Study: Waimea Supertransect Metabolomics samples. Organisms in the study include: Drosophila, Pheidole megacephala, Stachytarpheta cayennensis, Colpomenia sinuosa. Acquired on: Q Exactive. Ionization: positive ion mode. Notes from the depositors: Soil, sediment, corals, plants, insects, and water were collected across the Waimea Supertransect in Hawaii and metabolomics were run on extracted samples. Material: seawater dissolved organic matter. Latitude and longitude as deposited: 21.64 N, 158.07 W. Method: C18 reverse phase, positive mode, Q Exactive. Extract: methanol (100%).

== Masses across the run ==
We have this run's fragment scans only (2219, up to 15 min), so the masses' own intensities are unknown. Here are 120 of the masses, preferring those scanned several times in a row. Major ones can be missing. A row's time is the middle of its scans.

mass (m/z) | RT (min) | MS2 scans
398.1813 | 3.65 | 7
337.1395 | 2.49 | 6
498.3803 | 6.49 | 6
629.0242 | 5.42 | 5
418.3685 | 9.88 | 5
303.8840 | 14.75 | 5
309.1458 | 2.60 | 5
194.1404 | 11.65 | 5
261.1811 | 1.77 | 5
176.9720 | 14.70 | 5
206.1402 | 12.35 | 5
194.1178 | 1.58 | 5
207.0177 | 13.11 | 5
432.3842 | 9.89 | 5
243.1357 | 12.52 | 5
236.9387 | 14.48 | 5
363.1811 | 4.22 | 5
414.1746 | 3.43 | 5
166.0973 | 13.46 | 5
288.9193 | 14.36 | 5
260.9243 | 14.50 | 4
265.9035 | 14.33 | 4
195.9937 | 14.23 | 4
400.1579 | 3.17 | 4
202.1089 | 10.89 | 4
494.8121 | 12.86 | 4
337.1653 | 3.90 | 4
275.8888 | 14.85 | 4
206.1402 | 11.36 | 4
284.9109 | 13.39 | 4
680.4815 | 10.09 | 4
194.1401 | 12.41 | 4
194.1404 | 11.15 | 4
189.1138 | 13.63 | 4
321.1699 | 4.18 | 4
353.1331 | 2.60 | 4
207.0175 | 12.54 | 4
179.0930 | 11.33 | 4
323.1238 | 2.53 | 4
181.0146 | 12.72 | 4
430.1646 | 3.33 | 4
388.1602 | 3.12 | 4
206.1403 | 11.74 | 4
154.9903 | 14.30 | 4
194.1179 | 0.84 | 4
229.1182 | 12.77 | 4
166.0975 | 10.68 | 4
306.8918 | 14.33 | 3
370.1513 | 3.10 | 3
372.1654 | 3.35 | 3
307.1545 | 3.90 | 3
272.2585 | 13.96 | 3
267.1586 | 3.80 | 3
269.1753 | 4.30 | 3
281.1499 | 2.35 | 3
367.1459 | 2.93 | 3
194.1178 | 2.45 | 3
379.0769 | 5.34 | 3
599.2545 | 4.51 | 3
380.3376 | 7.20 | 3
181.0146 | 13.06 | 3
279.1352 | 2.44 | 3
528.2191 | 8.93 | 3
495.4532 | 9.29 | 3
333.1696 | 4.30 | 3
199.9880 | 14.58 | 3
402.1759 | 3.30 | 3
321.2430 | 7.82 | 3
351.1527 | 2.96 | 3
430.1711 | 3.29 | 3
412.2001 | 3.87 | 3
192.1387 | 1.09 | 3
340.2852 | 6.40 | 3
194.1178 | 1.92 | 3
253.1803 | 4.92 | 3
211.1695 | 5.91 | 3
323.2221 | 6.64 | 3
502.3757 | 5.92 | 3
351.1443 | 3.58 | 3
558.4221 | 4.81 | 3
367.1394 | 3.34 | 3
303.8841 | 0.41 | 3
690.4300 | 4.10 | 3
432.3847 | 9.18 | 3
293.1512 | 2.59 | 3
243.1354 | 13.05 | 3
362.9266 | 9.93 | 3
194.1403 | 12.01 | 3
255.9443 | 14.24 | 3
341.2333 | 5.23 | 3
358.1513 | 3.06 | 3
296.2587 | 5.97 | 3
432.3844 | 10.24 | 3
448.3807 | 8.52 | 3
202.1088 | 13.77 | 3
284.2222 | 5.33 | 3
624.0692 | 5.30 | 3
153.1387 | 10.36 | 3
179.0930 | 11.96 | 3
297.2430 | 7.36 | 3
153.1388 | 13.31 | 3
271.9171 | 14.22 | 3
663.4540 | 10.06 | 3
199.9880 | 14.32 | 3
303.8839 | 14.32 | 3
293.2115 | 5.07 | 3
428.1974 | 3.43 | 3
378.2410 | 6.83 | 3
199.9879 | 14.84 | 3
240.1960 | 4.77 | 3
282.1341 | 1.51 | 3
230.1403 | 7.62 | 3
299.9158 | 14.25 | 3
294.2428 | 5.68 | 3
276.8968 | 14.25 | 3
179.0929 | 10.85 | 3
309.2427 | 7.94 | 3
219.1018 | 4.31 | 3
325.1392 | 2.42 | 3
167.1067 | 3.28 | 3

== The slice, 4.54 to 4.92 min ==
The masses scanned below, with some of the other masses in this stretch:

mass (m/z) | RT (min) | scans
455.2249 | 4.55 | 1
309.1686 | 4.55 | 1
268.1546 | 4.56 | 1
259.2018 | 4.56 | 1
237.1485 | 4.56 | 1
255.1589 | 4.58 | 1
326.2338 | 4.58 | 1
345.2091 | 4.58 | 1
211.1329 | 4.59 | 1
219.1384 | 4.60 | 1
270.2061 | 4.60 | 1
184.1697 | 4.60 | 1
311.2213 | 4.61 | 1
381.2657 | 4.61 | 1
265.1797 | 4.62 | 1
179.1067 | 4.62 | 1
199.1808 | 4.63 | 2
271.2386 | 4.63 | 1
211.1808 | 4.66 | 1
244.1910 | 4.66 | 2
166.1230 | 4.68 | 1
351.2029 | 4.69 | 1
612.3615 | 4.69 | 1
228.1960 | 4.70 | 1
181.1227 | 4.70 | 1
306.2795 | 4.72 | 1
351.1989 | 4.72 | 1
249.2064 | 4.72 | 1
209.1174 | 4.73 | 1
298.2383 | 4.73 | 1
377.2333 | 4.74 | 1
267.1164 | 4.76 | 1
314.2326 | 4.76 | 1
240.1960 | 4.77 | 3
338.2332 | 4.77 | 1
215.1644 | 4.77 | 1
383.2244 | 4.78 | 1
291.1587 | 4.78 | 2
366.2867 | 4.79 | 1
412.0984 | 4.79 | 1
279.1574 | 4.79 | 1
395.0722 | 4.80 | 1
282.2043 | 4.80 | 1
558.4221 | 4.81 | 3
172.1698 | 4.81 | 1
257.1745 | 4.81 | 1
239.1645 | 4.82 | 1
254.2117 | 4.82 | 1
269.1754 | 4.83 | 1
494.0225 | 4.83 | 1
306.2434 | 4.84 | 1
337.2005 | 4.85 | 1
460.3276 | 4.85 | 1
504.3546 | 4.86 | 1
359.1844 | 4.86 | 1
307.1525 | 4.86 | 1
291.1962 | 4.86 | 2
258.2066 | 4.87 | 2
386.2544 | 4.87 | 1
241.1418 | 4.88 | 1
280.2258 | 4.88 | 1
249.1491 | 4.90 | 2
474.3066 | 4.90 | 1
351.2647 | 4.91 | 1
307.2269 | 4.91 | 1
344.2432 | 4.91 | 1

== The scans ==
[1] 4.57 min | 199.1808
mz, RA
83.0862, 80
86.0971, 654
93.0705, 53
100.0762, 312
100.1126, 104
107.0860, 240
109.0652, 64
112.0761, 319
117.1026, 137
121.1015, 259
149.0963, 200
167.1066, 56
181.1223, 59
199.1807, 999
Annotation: C11H23N2O+; most likely C11H22N2O as [M+H]+. No structure assigned. (p = 0.84).
Peak assignments:
- 199.1807 = precursor
- 121.1015 = C9H13+
- 117.1026 = C5H13N2O+ (C6H10 lost)
- 112.0761 = C6H10NO+ (C5H13N lost)
- 109.0652 = C7H9O+
- 107.0860 = C8H11+
- 100.1126 = C6H14N+ (C5H9NO lost)
- 100.0762 = C5H10NO+ (C6H13N lost)
- 93.0705 = C7H9+
- 86.0971 = C5H12N+
- 83.0862 = C6H11+

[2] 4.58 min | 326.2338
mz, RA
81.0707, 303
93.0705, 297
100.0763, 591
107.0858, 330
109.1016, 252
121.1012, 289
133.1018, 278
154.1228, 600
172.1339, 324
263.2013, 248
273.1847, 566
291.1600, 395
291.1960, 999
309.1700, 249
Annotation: Ion formula C18H32NO4+; adduct and structure open. (p = 1.00).
Peak assignments:
- 291.1960 = C18H27O3+ (H2O + NH3 lost)
- 263.2013 = C17H27O2+ (CH5NO2 lost)
- 172.1339 = C9H18NO2+
- 154.1228 = C9H16NO+
- 133.1018 = C10H13+
- 121.1012 = C9H13+
- 109.1016 = C8H13+
- 107.0858 = C8H11+
- 100.0763 = C5H10NO+
- 93.0705 = C7H9+
- 81.0707 = C6H9+

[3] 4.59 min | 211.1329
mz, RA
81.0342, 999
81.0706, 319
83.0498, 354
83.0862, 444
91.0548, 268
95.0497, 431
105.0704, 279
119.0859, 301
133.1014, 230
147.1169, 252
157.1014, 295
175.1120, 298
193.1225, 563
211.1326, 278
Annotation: Level 3: related to the [M+H-H2O]+ ion of Brassylic acid, O=C(O)CCCCCCCCCCCC(=O)O, with -CH4 (-16.0313 Da). (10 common, 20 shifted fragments) That gives C12H19O3+. The link is tentative.
Peak assignments:
- 211.1326 = precursor
- 193.1225 = C12H17O2+ (H2O lost)
- 175.1120 = C12H15O+ (2 H2O lost)
- 157.1014 = C12H13+ (3 H2O lost)
- 147.1169 = C11H15+ (CH2O2 + H2O lost)
- 133.1014 = C10H13+ (C2H6O3 lost)
- 119.0859 = C9H11+ (C3H8O3 lost)
- 105.0704 = C8H9+
- 95.0497 = C6H7O+
- 91.0548 = C7H7+
- 83.0862 = C6H11+
- 83.0498 = C5H7O+
- 81.0706 = C6H9+
- 81.0342 = C5H5O+

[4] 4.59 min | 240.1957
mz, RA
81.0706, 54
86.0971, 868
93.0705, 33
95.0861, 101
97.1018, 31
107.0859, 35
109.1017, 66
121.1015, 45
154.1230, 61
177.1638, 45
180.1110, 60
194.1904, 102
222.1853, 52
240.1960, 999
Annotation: Ion formula C14H26NO2+; adduct and structure open. (p = 0.99).
Peak assignments:
- 240.1960 = precursor
- 222.1853 = C14H24NO+ (H2O lost)
- 194.1904 = C13H24N+ (CH2O2 lost)
- 177.1638 = C13H21+ (CH5NO2 lost)
- 154.1230 = C9H16NO+ (C5H10O lost)
- 121.1015 = C9H13+
- 109.1017 = C8H13+
- 107.0859 = C8H11+
- 95.0861 = C7H11+
- 86.0971 = C5H12N+
- 81.0706 = C6H9+

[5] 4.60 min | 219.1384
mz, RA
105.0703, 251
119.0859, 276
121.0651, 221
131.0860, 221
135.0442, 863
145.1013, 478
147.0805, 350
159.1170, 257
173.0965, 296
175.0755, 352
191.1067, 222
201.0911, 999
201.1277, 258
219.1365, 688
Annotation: Ion formula C14H19O2+; adduct and structure open. (p = 1.00).
Peak assignments:
- 219.1365 = precursor
- 201.1277 = C14H17O+ (H2O lost)
- 191.1067 = C12H15O2+ (C2H4 lost)
- 175.0755 = C11H11O2+ (C3H8 lost)
- 173.0965 = C12H13O+ (C2H6O lost)
- 159.1170 = C12H15+ (C2H4O2 lost)
- 147.0805 = C10H11O+ (C4H8O lost)
- 145.1013 = C11H13+ (C3H6O2 lost)
- 135.0442 = C8H7O2+ (C6H12 lost)
- 131.0860 = C10H11+ (C4H8O2 lost)
- 121.0651 = C8H9O+ (C6H10O lost)
- 119.0859 = C9H11+
- 105.0703 = C8H9+

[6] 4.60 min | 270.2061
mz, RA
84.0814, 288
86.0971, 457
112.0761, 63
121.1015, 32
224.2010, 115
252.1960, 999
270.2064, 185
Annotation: C15H28NO3+; most likely C15H27NO3 as [M+H]+. No structure assigned. (p = 1.00). Likely class: Fatty Acyls.
Peak assignments:
- 270.2064 = precursor
- 252.1960 = C15H26NO2+ (H2O lost)
- 224.2010 = C14H26NO+ (CH2O2 lost)
- 112.0761 = C6H10NO+
- 86.0971 = C5H12N+
- 84.0814 = C5H10N+
Ranked candidates for C15H27NO3 [M+H]+:
- 21% 10-oxo-10-piperidin-1-yldecanoic acid, O=C(O)CCCCCCCCC(=O)N1CCCCC1 (in silico)
- 79% not listed

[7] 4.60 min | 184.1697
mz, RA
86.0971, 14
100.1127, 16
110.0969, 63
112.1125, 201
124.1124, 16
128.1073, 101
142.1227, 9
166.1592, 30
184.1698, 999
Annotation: C11H22NO+; most likely C11H21NO as [M+H]+. No structure assigned. (p = 0.97).
Peak assignments:
- 184.1698 = precursor
- 166.1592 = C11H20N+ (H2O lost)
- 142.1227 = C8H16NO+ (C3H6 lost)
- 128.1073 = C7H14NO+ (C4H8 lost)
- 124.1124 = C8H14N+ (C3H8O lost)
- 112.1125 = C7H14N+ (C4H8O lost)
- 110.0969 = C7H12N+ (C4H10O lost)
- 100.1127 = C6H14N+ (C5H8O lost)
- 86.0971 = C5H12N+ (C6H10O lost)

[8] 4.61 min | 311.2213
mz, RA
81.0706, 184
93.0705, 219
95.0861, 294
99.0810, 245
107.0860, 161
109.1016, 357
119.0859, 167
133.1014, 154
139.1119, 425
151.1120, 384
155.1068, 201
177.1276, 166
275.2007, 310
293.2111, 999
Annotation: Ion formula C18H31O4+; adduct and structure open. (p = 1.00). Likely class: Fatty Acyls.
Peak assignments:
- 275.2007 = C18H27O2+ (2 H2O lost)
- 177.1276 = C12H17O+
- 155.1068 = C9H15O2+
- 151.1120 = C10H15O+
- 139.1119 = C9H15O+
- 133.1014 = C10H13+
- 119.0859 = C9H11+
- 109.1016 = C8H13+
- 107.0860 = C8H11+
- 99.0810 = C6H11O+
- 95.0861 = C7H11+
- 93.0705 = C7H9+
- 81.0706 = C6H9+

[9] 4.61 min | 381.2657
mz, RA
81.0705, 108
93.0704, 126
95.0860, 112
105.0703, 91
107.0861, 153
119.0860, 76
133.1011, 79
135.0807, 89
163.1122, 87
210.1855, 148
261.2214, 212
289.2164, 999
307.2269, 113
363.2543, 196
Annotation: Fragments with one fitting formula: 163.1122 C11H15O+, 135.0807 C9H11O+, 119.0860 C9H11+, 107.0861 C8H11+, 105.0703 C8H9+, 95.0860 C7H11+, 93.0704 C7H9+, 81.0705 C6H9+. Ranked ion formulas (unconfirmed): C23H33N4O+, score 0.47. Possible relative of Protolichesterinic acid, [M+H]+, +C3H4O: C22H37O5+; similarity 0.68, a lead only.

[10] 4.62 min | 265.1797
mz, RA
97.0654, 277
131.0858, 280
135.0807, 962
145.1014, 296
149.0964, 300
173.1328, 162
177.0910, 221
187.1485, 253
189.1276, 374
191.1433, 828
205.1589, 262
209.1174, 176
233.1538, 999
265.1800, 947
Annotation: C16H25O3+; most likely C16H24O3 as [M+H]+. No structure assigned. (p = 0.74).
Peak assignments:
- 265.1800 = precursor
- 233.1538 = C15H21O2+ (CH4O lost)
- 209.1174 = C12H17O3+ (C4H8 lost)
- 205.1589 = C14H21O+ (C2H4O2 lost)
- 191.1433 = C13H19O+ (C3H6O2 lost)
- 189.1276 = C13H17O+ (C3H8O2 lost)
- 187.1485 = C14H19+ (C2H6O3 lost)
- 177.0910 = C11H13O2+ (C5H12O lost)
- 173.1328 = C13H17+ (C3H8O3 lost)
- 149.0964 = C10H13O+
- 145.1014 = C11H13+
- 135.0807 = C9H11O+
- 131.0858 = C10H11+
- 97.0654 = C6H9O+

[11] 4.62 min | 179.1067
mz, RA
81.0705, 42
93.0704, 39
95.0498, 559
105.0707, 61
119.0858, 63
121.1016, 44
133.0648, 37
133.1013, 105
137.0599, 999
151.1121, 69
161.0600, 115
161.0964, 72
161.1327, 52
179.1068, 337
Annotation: Ion formula C11H15O2+; adduct and structure open. (p = 1.00).
Peak assignments:
- 179.1068 = precursor
- 161.0964 = C11H13O+ (H2O lost)
- 151.1121 = C10H15O+ (CO lost)
- 137.0599 = C8H9O2+ (C3H6 lost)
- 133.1013 = C10H13+ (CH2O2 lost)
- 121.1016 = C9H13+ (C2H2O2 lost)
- 119.0858 = C9H11+ (C2H4O2 lost)
- 105.0707 = C8H9+ (C3H6O2 lost)
- 95.0498 = C6H7O+ (C5H8O lost)
- 81.0705 = C6H9+ (C5H6O2 lost)

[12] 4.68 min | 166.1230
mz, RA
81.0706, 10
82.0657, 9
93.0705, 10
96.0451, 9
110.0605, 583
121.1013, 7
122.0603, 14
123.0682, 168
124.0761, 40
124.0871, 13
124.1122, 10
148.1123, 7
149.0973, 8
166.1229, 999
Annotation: Ion formula C10H16NO+; adduct and structure open. (p = 1.00).
Peak assignments:
- 166.1229 = precursor
- 124.0761 = C7H10NO+ (C3H6 lost)
- 123.0682 = C7H9NO+•
- 110.0605 = C6H8NO+ (C4H8 lost)

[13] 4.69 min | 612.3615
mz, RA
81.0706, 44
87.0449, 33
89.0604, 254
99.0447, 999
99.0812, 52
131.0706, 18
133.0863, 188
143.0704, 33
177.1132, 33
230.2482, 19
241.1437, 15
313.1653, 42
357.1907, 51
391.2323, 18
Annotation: C28H54NO13+; most likely C28H50O13 as [M+NH4]+. No structure assigned. (p = 0.99). Likely class: Carboxylic acids and derivatives.
Peak assignments:
- 313.1653 = C16H25O6+
- 133.0863 = C6H13O3+
- 99.0812 = C6H11O+
- 99.0447 = C5H7O2+
- 89.0604 = C4H9O2+
- 81.0706 = C6H9+

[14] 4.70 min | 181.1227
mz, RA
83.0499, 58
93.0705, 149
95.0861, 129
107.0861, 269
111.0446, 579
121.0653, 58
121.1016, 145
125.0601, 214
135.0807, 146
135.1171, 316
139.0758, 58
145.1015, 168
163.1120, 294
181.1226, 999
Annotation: Ion formula C11H17O2+; adduct and structure open. (p = 1.00).
Peak assignments:
- 181.1226 = precursor
- 163.1120 = C11H15O+ (H2O lost)
- 145.1015 = C11H13+ (2 H2O lost)
- 139.0758 = C8H11O2+ (C3H6 lost)
- 135.1171 = C10H15+ (CH2O2 lost)
- 135.0807 = C9H11O+ (C2H6O lost)
- 125.0601 = C7H9O2+ (C4H8 lost)
- 121.1016 = C9H13+ (C2H4O2 lost)
- 121.0653 = C8H9O+ (C3H8O lost)
- 111.0446 = C6H7O2+ (C5H10 lost)
- 107.0861 = C8H11+ (C3H6O2 lost)
- 95.0861 = C7H11+ (C4H6O2 lost)
- 93.0705 = C7H9+ (C4H8O2 lost)
- 83.0499 = C5H7O+ (C6H10O lost)

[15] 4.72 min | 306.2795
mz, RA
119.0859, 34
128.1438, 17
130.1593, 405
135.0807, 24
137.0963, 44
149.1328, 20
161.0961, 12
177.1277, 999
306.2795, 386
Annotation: C20H36NO+; most likely C20H35NO as [M+H]+. No structure assigned. (p = 0.78). Likely class: Benzene and substituted derivatives.
Peak assignments:
- 306.2795 = precursor
- 177.1277 = C12H17O+
- 137.0963 = C9H13O+
- 130.1593 = C8H20N+
Ranked candidates for C20H35NO [M+H]+:
- 34% 2-tert-butyl-6-[(dibutylamino)methyl]-4-methylphenol, CCCCN(CCCC)Cc1cc(C)cc(C(C)(C)C)c1O
- 4% 2-tert-butyl-4-[(dibutylamino)methyl]-6-methylphenol, CCCCN(CCCC)Cc1cc(C)c(O)c(C(C)(C)C)c1
- 62% not listed

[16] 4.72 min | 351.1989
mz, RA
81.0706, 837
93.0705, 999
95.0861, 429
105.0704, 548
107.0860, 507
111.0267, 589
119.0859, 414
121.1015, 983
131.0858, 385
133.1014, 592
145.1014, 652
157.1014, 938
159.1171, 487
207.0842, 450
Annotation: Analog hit: 7-hydroxy-1,4a-dimethyl-9-oxo-7-propan-2-yl-2,3,4,4b,5,6,10,10a-octahydrophenanthrene-1-carboxylic acid | CC(C)C1(O)C=C2C(=O)CC3C(C)(C(=O)O)CCCC3(C)C2CC1 | [M+H]+ | delta +15.9772 | +S -O. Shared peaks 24, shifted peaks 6. So [M+H]+ of C20H30O3S. The link is tentative.
Peak assignments:
- 159.1171 = C12H15+
- 157.1014 = C12H13+
- 145.1014 = C11H13+
- 133.1014 = C10H13+
- 131.0858 = C10H11+
- 121.1015 = C9H13+
- 119.0859 = C9H11+
- 111.0267 = C6H7S+
- 107.0860 = C8H11+
- 105.0704 = C8H9+
- 95.0861 = C7H11+
- 93.0705 = C7H9+
- 81.0706 = C6H9+

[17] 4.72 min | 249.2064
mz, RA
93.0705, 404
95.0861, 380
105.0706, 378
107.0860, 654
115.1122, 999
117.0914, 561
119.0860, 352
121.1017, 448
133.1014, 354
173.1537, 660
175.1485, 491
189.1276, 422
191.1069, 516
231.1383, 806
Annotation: C13H29O4+; most likely C13H28O4 as [M+H]+. No structure assigned. (p = 0.93). Likely class: Organooxygen compounds.
Peak assignments:
- 173.1537 = C10H21O2+ (C3H8O2 lost)
- 133.1014 = C10H13+
- 121.1017 = C9H13+
- 119.0860 = C9H11+
- 117.0914 = C6H13O2+
- 115.1122 = C7H15O+
- 107.0860 = C8H11+
- 105.0706 = C8H9+
- 95.0861 = C7H11+
- 93.0705 = C7H9+

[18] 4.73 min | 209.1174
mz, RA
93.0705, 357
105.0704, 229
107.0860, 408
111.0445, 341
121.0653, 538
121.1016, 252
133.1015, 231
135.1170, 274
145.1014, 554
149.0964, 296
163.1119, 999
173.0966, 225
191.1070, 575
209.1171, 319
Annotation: Ion formula C12H17O3+; adduct and structure open. (p = 0.99).
Peak assignments:
- 209.1171 = precursor
- 191.1070 = C12H15O2+ (H2O lost)
- 173.0966 = C12H13O+ (2 H2O lost)
- 163.1119 = C11H15O+ (CH2O2 lost)
- 149.0964 = C10H13O+ (C2H4O2 lost)
- 145.1014 = C11H13+ (CH2O2 + H2O lost)
- 135.1170 = C10H15+ (C2H2O3 lost)
- 133.1015 = C10H13+ (C2H4O3 lost)
- 121.1016 = C9H13+ (C3H4O3 lost)
- 121.0653 = C8H9O+ (C4H8O2 lost)
- 111.0445 = C6H7O2+ (C6H10O lost)
- 107.0860 = C8H11+
- 105.0704 = C8H9+
- 93.0705 = C7H9+

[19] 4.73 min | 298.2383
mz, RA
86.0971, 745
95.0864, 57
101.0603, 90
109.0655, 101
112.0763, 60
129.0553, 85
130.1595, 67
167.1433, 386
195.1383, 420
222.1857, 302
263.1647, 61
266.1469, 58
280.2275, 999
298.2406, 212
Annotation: Ion formula C17H32NO3+; adduct and structure open. (p = 0.99).
Peak assignments:
- 298.2406 = precursor
- 280.2275 = C17H30NO2+ (H2O lost)
- 222.1857 = C14H24NO+ (C3H8O2 lost)
- 195.1383 = C12H19O2+
- 167.1433 = C11H19O+
- 130.1595 = C8H20N+
- 129.0553 = C6H9O3+
- 112.0763 = C6H10NO+
- 109.0655 = C7H9O+
- 101.0603 = C5H9O2+
- 95.0864 = C7H11+
- 86.0971 = C5H12N+

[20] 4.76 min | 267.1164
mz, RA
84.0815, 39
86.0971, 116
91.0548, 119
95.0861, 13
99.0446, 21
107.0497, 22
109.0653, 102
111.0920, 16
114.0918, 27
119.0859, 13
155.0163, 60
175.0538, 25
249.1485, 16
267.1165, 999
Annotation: C13H19N2O2S+; most likely C13H18N2O2S as [M+H]+. No structure assigned. (p = 0.94). Likely class: Benzene and substituted derivatives.
Peak assignments:
- 267.1165 = precursor
- 175.0538 = C6H11N2O2S+ (C7H8 lost)
- 155.0163 = C7H7O2S+
- 119.0859 = C9H11+
- 114.0918 = C6H12NO+
- 111.0920 = C6H11N2+
- 109.0653 = C7H9O+
- 107.0497 = C7H7O+
- 99.0446 = C5H7O2+
- 95.0861 = C7H11+
- 91.0548 = C7H7+
- 86.0971 = C5H12N+
- 84.0815 = C5H10N+
Ranked candidates for C13H18N2O2S [M+H]+:
- 13% Cc1ccc(S(=O)(=O)N=CN2CCCCC2)cc1
- 87% not listed

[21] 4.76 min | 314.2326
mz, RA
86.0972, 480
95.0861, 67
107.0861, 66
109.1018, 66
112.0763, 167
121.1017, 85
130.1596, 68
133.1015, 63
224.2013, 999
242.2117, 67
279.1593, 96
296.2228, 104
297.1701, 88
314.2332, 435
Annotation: Ion formula C17H32NO4+; adduct and structure open. (p = 0.98).
Peak assignments:
- 314.2332 = precursor
- 296.2228 = C17H30NO3+ (H2O lost)
- 242.2117 = C14H28NO2+ (C3H4O2 lost)
- 224.2013 = C14H26NO+ (C3H6O3 lost)
- 133.1015 = C10H13+
- 130.1596 = C8H20N+
- 121.1017 = C9H13+
- 112.0763 = C6H10NO+
- 109.1018 = C8H13+
- 107.0861 = C8H11+
- 95.0861 = C7H11+
- 86.0972 = C5H12N+

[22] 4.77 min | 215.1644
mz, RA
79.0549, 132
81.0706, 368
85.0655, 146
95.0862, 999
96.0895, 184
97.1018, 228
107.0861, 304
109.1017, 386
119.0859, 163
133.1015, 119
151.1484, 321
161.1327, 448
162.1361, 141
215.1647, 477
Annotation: C12H23O3+; most likely C12H22O3 as [M+H]+. No structure assigned. (p = 0.87).
Peak assignments:
- 215.1647 = precursor
- 161.1327 = C12H17+ (3 H2O lost)
- 151.1484 = C11H19+ (CH2O2 + H2O lost)
- 133.1015 = C10H13+
- 119.0859 = C9H11+
- 109.1017 = C8H13+
- 107.0861 = C8H11+
- 97.1018 = C7H13+
- 95.0862 = C7H11+
- 85.0655 = C5H9O+
- 81.0706 = C6H9+
- 79.0549 = C6H7+

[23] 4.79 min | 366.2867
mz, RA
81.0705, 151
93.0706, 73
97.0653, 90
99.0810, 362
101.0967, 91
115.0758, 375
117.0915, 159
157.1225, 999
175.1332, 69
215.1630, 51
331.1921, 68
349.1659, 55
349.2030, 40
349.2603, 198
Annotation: C18H40NO6+; most likely C18H36O6 as [M+NH4]+. No structure assigned. (p = 0.90).
Peak assignments:
- 349.2603 = C18H37O6+ (NH3 lost)
- 175.1332 = C9H19O3+
- 157.1225 = C9H17O2+
- 117.0915 = C6H13O2+
- 115.0758 = C6H11O2+
- 101.0967 = C6H13O+
- 99.0810 = C6H11O+
- 97.0653 = C6H9O+
- 93.0706 = C7H9+
- 81.0705 = C6H9+
Ranked candidates for C18H36O6 [M+NH4]+:
- 7% CC1COC(C)COC(C)COC(C)COC(C)COC(C)CO1
- 4% 1,5,9,13,17,21-hexaoxacyclotetracosane, C1COCCCOCCCOCCCOCCCOCCCOC1
- 4% C=CCOCC(C)OCC(C)OCC(C)OCC(C)OCC(C)O
- 85% not listed

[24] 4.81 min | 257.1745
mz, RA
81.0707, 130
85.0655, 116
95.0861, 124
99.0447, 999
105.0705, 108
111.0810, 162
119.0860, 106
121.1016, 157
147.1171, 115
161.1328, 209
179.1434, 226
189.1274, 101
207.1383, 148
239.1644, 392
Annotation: Ion formula C14H25O4+; adduct and structure open. (p = 1.00).
Peak assignments:
- 239.1644 = C14H23O3+ (H2O lost)
- 207.1383 = C13H19O2+
- 189.1274 = C13H17O+
- 179.1434 = C12H19O+ (C2H6O3 lost)
- 161.1328 = C12H17+
- 147.1171 = C11H15+
- 121.1016 = C9H13+
- 119.0860 = C9H11+
- 111.0810 = C7H11O+
- 105.0705 = C8H9+
- 99.0447 = C5H7O2+
- 95.0861 = C7H11+
- 85.0655 = C5H9O+
- 81.0707 = C6H9+

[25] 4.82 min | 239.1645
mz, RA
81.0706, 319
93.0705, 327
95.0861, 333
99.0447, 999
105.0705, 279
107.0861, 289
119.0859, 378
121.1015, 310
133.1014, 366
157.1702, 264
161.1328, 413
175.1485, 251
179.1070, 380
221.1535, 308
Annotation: Ion formula C14H23O3+; adduct and structure open. (p = 1.00).
Peak assignments:
- 179.1070 = C11H15O2+ (C3H8O lost)
- 175.1485 = C13H19+ (CH2O2 + H2O lost)
- 161.1328 = C12H17+ (C2H6O3 lost)
- 133.1014 = C10H13+
- 121.1015 = C9H13+
- 119.0859 = C9H11+
- 107.0861 = C8H11+
- 105.0705 = C8H9+
- 99.0447 = C5H7O2+
- 95.0861 = C7H11+
- 93.0705 = C7H9+
- 81.0706 = C6H9+

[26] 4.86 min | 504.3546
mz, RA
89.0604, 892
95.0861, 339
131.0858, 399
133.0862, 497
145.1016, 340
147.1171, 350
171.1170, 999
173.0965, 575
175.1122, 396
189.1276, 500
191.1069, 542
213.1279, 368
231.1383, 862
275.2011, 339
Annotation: Fragments with one fitting formula: 171.1170 C13H15+, 147.1171 C11H15+, 145.1016 C11H13+, 133.0862 C6H13O3+, 131.0858 C10H11+, 95.0861 C7H11+, 89.0604 C4H9O2+. Ranked ion formulas (unconfirmed): C26H50NO8+, score 0.46.

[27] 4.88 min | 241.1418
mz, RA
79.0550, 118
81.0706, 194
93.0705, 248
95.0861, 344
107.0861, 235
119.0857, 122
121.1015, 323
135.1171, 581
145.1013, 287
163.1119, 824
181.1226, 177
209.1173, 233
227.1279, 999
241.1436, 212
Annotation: Precursor loses CH4O to 209.1173. Fragments with one fitting formula: 135.1171 C10H15+, 121.1015 C9H13+, 119.0857 C9H11+.

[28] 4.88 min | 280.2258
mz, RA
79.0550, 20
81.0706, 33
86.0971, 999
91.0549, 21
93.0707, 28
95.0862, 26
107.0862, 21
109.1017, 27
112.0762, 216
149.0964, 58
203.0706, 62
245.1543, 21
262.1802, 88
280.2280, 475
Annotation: Fragments with one fitting formula: 149.0964 C10H13O+, 112.0762 C6H10NO+, 86.0971 C5H12N+.

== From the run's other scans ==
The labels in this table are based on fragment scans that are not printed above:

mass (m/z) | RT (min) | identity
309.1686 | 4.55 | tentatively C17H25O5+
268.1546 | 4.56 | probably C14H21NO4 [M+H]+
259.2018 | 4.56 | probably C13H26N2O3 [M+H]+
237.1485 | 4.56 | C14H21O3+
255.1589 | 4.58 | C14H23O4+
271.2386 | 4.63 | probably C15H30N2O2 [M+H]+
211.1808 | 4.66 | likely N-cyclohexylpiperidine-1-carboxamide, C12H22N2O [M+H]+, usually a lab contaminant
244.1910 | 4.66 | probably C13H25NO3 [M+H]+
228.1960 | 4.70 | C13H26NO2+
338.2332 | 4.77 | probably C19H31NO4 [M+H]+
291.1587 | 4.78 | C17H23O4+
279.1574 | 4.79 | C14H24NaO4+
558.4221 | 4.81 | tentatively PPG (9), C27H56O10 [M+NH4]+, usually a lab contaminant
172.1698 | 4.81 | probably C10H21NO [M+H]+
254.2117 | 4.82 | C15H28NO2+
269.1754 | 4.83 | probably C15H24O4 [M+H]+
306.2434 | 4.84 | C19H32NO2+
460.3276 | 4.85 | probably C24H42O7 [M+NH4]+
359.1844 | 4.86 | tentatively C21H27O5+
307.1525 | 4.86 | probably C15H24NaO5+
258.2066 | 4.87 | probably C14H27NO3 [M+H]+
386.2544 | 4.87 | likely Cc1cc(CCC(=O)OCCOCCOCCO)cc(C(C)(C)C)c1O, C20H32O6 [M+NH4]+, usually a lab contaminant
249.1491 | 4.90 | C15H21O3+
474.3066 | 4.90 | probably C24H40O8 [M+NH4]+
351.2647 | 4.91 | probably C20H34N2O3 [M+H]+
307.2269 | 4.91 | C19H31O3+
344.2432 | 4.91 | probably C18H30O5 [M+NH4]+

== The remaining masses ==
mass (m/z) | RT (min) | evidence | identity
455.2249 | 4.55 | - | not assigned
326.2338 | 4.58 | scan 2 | C18H32NO4+
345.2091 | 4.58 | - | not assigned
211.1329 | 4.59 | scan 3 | C12H19O3+
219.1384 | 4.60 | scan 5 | C14H19O2+
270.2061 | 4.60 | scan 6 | probably C15H27NO3 [M+H]+
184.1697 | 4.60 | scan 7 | probably C11H21NO [M+H]+
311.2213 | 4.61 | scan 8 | C18H31O4+
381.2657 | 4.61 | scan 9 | not assigned
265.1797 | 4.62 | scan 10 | probably C16H24O3 [M+H]+
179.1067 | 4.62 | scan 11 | C11H15O2+
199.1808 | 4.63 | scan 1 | probably C11H22N2O [M+H]+
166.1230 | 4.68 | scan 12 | C10H16NO+
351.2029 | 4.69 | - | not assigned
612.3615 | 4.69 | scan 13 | probably C28H50O13 [M+NH4]+
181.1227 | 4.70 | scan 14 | C11H17O2+
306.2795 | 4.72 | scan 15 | probably C20H35NO [M+H]+
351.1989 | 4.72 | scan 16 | probably C20H30O3S [M+H]+
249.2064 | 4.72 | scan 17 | probably C13H28O4 [M+H]+
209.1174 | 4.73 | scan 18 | C12H17O3+
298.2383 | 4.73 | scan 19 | C17H32NO3+
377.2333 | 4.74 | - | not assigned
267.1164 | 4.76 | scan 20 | probably C13H18N2O2S [M+H]+
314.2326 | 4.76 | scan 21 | C17H32NO4+
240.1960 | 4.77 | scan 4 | C14H26NO2+
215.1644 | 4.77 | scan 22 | probably C12H22O3 [M+H]+
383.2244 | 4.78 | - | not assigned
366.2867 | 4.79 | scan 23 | probably C18H36O6 [M+NH4]+
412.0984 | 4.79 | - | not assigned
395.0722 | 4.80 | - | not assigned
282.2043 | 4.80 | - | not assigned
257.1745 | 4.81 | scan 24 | C14H25O4+
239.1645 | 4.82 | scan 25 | C14H23O3+
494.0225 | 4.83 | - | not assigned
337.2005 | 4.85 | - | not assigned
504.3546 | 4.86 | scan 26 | not assigned
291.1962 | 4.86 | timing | probably [M+H-2H2O]+ of the molecule that gives 344.2432 (C18H30O5)
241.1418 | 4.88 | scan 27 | not assigned
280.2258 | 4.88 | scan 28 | not assigned

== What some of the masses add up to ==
- At 4.91 min, 2 masses probably come from one molecule, C18H30O5: 344.2432 [M+NH4]+ and 291.1962 [M+H-2H2O]+.